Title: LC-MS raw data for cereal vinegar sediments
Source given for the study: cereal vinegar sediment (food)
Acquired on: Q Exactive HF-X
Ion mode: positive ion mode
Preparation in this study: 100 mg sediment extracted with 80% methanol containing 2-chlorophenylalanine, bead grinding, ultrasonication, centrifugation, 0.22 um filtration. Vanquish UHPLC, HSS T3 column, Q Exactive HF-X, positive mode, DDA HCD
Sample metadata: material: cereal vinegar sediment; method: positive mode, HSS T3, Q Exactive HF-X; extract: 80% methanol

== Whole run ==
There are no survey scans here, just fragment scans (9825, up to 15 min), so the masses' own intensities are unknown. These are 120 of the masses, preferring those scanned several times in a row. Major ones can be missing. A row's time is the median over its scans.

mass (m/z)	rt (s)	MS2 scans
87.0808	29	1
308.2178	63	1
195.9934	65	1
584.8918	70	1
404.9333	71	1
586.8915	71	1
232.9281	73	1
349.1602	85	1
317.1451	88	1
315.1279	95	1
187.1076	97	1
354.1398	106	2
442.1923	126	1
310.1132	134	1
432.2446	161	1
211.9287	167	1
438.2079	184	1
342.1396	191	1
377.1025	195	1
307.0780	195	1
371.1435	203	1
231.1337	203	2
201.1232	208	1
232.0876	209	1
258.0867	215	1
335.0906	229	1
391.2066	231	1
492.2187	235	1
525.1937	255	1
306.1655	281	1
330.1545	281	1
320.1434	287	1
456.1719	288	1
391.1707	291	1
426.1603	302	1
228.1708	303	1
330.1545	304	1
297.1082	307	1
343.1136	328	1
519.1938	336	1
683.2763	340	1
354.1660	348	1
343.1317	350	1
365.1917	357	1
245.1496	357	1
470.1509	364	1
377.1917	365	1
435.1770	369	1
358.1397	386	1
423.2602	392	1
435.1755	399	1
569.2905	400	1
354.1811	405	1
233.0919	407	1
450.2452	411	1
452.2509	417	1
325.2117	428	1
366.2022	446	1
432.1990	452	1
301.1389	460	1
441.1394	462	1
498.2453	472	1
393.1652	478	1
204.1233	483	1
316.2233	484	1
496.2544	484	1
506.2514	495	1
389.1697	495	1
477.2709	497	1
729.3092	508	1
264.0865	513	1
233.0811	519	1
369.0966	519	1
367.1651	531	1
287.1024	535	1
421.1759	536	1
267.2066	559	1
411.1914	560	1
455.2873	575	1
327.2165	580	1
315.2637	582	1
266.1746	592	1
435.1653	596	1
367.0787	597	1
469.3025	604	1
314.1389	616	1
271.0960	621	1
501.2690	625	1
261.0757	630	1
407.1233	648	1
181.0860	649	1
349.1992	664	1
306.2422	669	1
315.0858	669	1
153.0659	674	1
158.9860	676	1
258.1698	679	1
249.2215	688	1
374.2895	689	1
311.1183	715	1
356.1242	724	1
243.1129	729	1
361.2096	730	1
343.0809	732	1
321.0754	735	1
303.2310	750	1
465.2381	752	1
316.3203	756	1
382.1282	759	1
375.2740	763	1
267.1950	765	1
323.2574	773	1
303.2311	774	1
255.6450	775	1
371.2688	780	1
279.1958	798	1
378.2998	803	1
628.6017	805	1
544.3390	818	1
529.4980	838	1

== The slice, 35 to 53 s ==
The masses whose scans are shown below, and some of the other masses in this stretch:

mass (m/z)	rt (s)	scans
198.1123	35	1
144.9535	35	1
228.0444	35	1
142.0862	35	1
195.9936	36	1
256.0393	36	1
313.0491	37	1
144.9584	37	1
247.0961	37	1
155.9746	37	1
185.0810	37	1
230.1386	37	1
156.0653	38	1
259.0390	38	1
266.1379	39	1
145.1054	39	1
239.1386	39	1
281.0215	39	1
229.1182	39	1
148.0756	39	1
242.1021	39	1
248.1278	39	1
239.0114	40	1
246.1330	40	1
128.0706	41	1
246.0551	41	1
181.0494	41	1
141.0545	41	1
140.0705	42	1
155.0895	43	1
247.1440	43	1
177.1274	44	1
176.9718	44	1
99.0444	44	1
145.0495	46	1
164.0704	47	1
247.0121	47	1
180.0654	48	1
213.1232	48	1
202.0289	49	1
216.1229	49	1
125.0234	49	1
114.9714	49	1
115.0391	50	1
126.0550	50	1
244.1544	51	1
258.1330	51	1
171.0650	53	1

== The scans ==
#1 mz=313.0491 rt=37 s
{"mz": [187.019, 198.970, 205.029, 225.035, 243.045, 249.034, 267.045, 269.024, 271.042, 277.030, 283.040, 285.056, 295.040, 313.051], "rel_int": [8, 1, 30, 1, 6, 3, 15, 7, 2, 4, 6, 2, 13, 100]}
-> Losses from the precursor: H2O to 295.040, CH2O to 283.040, 2 H2O to 277.030, CH2O2 to 267.045.

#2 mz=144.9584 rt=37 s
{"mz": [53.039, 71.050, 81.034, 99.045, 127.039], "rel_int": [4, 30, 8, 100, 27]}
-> Not annotated.

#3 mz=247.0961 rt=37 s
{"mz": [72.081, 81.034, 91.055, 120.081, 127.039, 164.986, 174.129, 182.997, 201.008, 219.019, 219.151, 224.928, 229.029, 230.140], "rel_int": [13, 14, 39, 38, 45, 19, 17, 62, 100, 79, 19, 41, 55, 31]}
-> Low-mass fragments fit 127.039 C6H7O3+, 91.055 C7H7+, 81.034 C5H5O+, 72.081 C4H10N+.

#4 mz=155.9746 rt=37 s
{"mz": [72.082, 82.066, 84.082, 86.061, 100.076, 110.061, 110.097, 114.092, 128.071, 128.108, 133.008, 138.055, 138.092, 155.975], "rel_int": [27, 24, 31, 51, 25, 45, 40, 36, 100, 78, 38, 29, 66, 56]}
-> No annotation.

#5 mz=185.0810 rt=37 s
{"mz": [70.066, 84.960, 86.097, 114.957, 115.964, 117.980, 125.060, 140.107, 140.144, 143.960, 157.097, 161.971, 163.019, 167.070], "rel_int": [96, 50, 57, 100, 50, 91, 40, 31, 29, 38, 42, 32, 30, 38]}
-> Losses from the precursor: H2O to 167.070, C2H4O2 to 125.060. Low-mass fragments fit 125.060 C7H9O2+.

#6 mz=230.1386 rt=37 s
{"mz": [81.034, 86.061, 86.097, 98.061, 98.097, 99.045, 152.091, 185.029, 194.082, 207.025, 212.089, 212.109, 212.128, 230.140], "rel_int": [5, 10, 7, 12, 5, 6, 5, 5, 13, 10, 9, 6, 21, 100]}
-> Ion formula C11H20NO4+; adduct and structure open. (p = 0.99).
Peak assignments:
81.034 = C5H5O+
86.061 = C4H8NO+
86.097 = C5H12N+
98.061 = C5H8NO+
98.097 = C6H12N+
99.045 = C5H7O2+
152.091 = C5H14NO4+
212.128 = C11H18NO3+
230.140 = precursor

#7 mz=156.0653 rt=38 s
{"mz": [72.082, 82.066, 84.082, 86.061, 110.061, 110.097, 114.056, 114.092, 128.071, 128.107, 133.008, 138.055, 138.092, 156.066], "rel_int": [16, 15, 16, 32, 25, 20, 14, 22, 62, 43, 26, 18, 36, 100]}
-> C7H10NO3+; most likely C7H9NO3 as [M+H]+. No structure assigned. (p = 0.77).
Peak assignments:
72.082 = C4H10N+
82.066 = C5H8N+
84.082 = C5H10N+
86.061 = C4H8NO+
110.061 = C6H8NO+
114.056 = C5H8NO2+
128.071 = C6H10NO2+
138.055 = C7H8NO2+
156.066 = precursor

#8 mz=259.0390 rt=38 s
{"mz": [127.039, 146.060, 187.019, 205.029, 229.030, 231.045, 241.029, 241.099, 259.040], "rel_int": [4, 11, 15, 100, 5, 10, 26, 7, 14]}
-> Likely metal adduct ion. (p = 0.61)

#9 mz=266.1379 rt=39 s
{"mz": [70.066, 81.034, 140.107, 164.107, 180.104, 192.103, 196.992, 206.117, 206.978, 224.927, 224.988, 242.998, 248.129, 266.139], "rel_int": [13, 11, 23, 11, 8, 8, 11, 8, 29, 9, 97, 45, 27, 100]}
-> Losses from the precursor: H2O to 248.129. Low-mass fragments fit 81.034 C5H5O+, 70.066 C4H8N+.

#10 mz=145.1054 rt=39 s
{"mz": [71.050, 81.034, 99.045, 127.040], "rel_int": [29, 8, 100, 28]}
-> Unassigned.

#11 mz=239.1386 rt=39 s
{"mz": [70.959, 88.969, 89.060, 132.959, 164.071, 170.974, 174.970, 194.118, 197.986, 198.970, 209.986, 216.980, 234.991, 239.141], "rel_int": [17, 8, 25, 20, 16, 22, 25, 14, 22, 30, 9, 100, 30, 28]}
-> Ion formula probably C12H19N2O3+. This ion alone may not settle the call. Much of the strong signal is not assigned to this ion.

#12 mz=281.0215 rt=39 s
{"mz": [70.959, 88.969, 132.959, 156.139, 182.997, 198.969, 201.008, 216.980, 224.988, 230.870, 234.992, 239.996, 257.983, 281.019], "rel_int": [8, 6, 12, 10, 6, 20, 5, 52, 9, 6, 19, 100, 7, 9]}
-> Probably not a sample metabolite as such: iron adduct ion, FeC10H13N2O4+. (p = 0.80)

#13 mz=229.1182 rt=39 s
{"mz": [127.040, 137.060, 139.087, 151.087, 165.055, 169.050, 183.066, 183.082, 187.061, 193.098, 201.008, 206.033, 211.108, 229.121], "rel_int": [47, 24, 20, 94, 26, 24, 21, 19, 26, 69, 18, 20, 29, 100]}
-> Ion formula probably C10H17N2O4+. (p = 0.72).
Peak assignments:
127.040 = C6H7O3+
137.060 = C8H9O2+
139.087 = C7H11N2O+
151.087 = C8H11N2O+
165.055 = C9H9O3+
169.050 = C8H9O4+
183.066 = C9H11O4+
193.098 = C10H13N2O2+
211.108 = C10H15N2O3+
229.121 = precursor

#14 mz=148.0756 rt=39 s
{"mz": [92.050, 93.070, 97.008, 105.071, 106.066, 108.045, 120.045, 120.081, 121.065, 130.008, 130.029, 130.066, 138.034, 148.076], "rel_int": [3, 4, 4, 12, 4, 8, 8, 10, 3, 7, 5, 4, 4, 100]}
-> Ion formula C9H10NO+; adduct and structure open. (p = 0.99).
Peak assignments:
92.050 = C6H6N+
93.070 = C7H9+
105.071 = C8H9+
106.066 = C7H8N+
108.045 = C6H6NO+
120.045 = C7H6NO+
120.081 = C8H10N+
121.065 = C8H9O+
130.066 = C9H8N+
148.076 = precursor

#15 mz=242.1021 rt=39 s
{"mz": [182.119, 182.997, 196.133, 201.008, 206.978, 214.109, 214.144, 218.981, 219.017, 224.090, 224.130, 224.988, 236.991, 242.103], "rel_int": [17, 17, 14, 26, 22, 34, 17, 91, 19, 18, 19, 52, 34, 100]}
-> C11H16NO5+; most likely C11H15NO5 as [M+H]+. No structure assigned.

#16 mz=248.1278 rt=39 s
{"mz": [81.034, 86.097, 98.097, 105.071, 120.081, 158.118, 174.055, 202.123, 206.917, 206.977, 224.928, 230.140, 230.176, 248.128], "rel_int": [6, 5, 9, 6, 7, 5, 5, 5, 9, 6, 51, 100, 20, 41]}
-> Ion formula probably C14H18NO3+. This ion alone may not settle the call. Much of the strong signal is not assigned to this ion.

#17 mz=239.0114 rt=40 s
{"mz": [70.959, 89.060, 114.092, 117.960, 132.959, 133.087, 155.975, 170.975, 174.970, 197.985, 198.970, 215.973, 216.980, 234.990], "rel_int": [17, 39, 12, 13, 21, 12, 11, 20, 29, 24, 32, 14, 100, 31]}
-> Unassigned.

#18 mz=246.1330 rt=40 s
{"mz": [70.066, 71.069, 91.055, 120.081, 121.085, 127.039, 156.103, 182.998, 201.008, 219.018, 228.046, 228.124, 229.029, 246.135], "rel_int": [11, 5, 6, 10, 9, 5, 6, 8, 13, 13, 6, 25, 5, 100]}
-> Losses from the precursor: H2O to 228.124. Low-mass fragments fit 156.103 C8H14NO2+, 127.039 C6H7O3+, 120.081 C8H10N+, 91.055 C7H7+, 70.066 C4H8N+.

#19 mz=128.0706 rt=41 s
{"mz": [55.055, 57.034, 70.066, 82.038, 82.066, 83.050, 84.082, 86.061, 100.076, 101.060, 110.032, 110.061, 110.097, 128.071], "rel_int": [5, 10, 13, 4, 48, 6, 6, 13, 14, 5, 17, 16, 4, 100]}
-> Ion formula C6H10NO2+; adduct and structure open. (p = 1.00).
Peak assignments:
55.055 = C4H7+
57.034 = C3H5O+
70.066 = C4H8N+
82.066 = C5H8N+
83.050 = C5H7O+
84.082 = C5H10N+
86.061 = C4H8NO+
100.076 = C5H10NO+
101.060 = C5H9O2+
110.061 = C6H8NO+
128.071 = precursor

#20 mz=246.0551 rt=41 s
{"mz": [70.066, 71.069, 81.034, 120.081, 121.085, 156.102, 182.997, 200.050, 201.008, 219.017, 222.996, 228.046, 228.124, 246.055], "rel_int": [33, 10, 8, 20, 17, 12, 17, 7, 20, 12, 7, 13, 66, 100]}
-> Losses from the precursor: H2O to 228.046, CH2O2 to 200.050. Low-mass fragments fit 120.081 C8H10N+, 81.034 C5H5O+, 70.066 C4H8N+.

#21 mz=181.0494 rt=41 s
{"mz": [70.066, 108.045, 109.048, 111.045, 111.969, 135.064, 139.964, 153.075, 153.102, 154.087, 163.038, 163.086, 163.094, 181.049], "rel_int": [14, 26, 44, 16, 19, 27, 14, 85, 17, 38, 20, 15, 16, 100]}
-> Low-mass fragments fit 111.045 C6H7O2+, 108.045 C6H6NO+.

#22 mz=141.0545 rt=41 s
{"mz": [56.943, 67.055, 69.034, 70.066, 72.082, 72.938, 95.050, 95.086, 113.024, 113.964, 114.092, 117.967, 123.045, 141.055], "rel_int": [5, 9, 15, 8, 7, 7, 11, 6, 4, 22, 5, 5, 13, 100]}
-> Losses from the precursor: H2O to 123.045, C2H4 to 113.024, CH2O2 to 95.050, C2H2O3 to 67.055. Low-mass fragments fit 123.045 C7H7O2+, 113.024 C5H5O3+, 95.050 C6H7O+, 69.034 C4H5O+, 67.055 C5H7+.

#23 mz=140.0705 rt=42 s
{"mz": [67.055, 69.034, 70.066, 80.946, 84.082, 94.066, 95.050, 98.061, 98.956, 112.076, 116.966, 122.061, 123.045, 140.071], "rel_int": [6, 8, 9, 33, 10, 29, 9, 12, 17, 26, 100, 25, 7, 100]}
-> Ion formula C7H10NO2+; adduct and structure open.

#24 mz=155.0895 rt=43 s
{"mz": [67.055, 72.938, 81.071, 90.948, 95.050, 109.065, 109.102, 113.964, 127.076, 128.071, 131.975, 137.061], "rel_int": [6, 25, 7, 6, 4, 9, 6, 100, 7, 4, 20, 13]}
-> Low-mass fragments fit 109.102 C8H13+, 81.071 C6H9+, 67.055 C5H7+.

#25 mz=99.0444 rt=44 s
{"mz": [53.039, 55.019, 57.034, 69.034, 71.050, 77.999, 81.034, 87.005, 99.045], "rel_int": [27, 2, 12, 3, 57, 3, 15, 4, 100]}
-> Ion formula C5H7O2+; adduct and structure open. (p = 1.00).
Peak assignments:
53.039 = C4H5+
55.019 = C3H3O+
57.034 = C3H5O+
69.034 = C4H5O+
71.050 = C4H7O+
81.034 = C5H5O+
99.045 = precursor

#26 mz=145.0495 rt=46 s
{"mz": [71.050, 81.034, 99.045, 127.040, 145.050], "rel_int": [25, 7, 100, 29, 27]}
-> Ion formula C6H9O4+; adduct and structure open. (p = 1.00).
Peak assignments:
71.050 = C4H7O+
81.034 = C5H5O+
99.045 = C5H7O2+
127.040 = C6H7O3+
145.050 = precursor

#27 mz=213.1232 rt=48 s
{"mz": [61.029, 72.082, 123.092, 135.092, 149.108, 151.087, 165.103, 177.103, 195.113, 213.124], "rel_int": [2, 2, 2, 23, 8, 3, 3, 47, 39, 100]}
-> C10H17N2O3+; most likely C10H16N2O3 as [M+H]+. No structure assigned. (p = 0.99). Class: Diazines.
Peak assignments:
61.029 = C2H5O2+
72.082 = C4H10N+
123.092 = C7H11N2+
135.092 = C8H11N2+
149.108 = C9H13N2+
151.087 = C8H11N2O+
165.103 = C9H13N2O+
177.103 = C10H13N2O+
195.113 = C10H15N2O2+
213.124 = precursor
Possible structures for C10H16N2O3 [M+H]+ (probability):
Cc1cnc(C)c(CC(O)C(O)CO)n1 (in silico): 8%
4-(5,6-dimethylpyrazin-2-yl)butane-1,2,3-triol, Cc1ncc(CC(O)C(O)CO)nc1C: 7%
Cc1cnc(CC(O)C(O)CO)c(C)n1 (in silico): 4%
not listed: 81%

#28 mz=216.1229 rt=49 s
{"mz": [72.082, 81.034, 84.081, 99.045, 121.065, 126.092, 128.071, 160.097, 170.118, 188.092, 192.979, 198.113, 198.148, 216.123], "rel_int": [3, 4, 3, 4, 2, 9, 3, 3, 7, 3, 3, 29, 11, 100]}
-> C10H18NO4+; most likely C10H17NO4 as [M+H]+. No structure assigned. (p = 0.83).
Peak assignments:
72.082 = C4H10N+
81.034 = C5H5O+
84.081 = C5H10N+
99.045 = C5H7O2+
121.065 = C8H9O+
126.092 = C7H12NO+
128.071 = C6H10NO2+
160.097 = C7H14NO3+
170.118 = C9H16NO2+
188.092 = C8H14NO4+
198.113 = C10H16NO3+
216.123 = precursor
Possible structures for C10H17NO4 [M+H]+ (probability):
3-methyl-2-(4-oxopentanoylamino)butanoic acid, CC(=O)CCC(=O)NC(C(=O)O)C(C)C: 17%
CC(C)C(C(=O)O)N1CCCC1C(=O)O: 4%
not listed: 79%

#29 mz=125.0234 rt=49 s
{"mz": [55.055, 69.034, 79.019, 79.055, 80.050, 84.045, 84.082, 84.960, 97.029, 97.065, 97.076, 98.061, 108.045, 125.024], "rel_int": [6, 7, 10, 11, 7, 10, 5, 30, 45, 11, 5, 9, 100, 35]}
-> Ion formula probably C6H5O3+. The call may need more than this one scan.

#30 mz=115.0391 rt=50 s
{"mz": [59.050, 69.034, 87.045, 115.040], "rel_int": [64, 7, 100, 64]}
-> Ion formula C5H7O3+; adduct and structure open. (p = 1.00).
Peak assignments:
59.050 = C3H7O+
69.034 = C4H5O+
87.045 = C4H7O2+
115.040 = precursor

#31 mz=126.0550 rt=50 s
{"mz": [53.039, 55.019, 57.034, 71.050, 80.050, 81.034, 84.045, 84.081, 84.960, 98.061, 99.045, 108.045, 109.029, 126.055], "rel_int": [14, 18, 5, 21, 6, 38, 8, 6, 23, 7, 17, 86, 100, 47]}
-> Ion formula C6H8NO2+; adduct and structure open. (p = 0.99).
Peak assignments:
53.039 = C4H5+
55.019 = C3H3O+
57.034 = C3H5O+
71.050 = C4H7O+
80.050 = C5H6N+
81.034 = C5H5O+
84.045 = C4H6NO+
98.061 = C5H8NO+
99.045 = C5H7O2+
108.045 = C6H6NO+
109.029 = C6H5O2+
126.055 = precursor

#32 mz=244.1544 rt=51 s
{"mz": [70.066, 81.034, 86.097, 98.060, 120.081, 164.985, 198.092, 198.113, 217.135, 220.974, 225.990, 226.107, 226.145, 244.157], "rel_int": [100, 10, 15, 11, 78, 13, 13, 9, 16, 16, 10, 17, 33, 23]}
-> Ion formula C12H22NO4+; adduct and structure open. (p = 0.98).
Peak assignments:
70.066 = C4H8N+
81.034 = C5H5O+
86.097 = C5H12N+
98.060 = C5H8NO+
120.081 = C8H10N+
198.113 = C10H16NO3+
226.145 = C12H20NO3+
244.157 = precursor

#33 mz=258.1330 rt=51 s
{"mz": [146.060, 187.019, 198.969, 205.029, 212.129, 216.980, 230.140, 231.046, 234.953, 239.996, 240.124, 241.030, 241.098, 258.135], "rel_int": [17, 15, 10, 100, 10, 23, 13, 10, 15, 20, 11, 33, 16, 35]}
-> Losses from the precursor: H2O to 240.124, CO to 230.140, CH2O2 to 212.129.

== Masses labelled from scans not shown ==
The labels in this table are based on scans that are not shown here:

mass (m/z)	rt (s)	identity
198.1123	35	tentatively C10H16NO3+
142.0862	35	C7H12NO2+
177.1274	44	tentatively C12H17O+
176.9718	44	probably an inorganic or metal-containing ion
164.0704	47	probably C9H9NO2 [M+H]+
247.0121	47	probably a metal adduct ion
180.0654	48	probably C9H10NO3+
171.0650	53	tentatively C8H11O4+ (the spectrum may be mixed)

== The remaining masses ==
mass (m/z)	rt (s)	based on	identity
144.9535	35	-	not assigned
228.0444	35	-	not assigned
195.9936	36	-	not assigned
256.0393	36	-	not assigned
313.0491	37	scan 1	not assigned
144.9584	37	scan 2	not assigned
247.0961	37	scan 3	not assigned
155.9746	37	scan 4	not assigned
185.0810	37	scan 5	not assigned
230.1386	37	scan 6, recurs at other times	C11H20NO4+ (perhaps background, or a peak's tail)
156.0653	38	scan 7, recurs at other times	probably C7H9NO3 [M+H]+ (perhaps background, or a peak's tail)
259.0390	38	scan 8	probably a metal adduct ion
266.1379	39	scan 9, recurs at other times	not assigned (perhaps background, or a peak's tail)
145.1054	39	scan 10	not assigned
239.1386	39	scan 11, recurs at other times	tentatively C12H19N2O3+ (the spectrum may be mixed) (perhaps background, or a peak's tail)
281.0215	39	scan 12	probably an iron adduct ion
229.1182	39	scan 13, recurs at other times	tentatively C10H17N2O4+ (perhaps background, or a peak's tail)
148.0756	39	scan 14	C9H10NO+
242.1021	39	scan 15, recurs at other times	probably C11H15NO5 [M+H]+ (perhaps background, or a peak's tail)
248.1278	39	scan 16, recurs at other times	tentatively C14H18NO3+ (the spectrum may be mixed) (perhaps background, or a peak's tail)
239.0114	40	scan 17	not assigned
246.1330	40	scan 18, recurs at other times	not assigned (perhaps background, or a peak's tail)
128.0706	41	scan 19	C6H10NO2+
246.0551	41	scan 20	not assigned
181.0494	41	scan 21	not assigned
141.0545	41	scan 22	not assigned
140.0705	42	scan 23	probably C7H10NO2+
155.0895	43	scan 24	not assigned
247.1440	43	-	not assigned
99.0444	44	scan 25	C5H7O2+
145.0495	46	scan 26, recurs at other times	C6H9O4+ (perhaps background, or a peak's tail)
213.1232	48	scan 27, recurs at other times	probably C10H16N2O3 [M+H]+ (perhaps background, or a peak's tail)
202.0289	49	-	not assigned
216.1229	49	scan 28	probably C10H17NO4 [M+H]+
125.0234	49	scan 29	tentatively C6H5O3+
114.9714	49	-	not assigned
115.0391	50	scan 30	C5H7O3+
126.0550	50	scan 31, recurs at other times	C6H8NO2+ (perhaps background, or a peak's tail)
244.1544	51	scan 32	C12H22NO4+
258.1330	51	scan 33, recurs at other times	not assigned (perhaps background, or a peak's tail)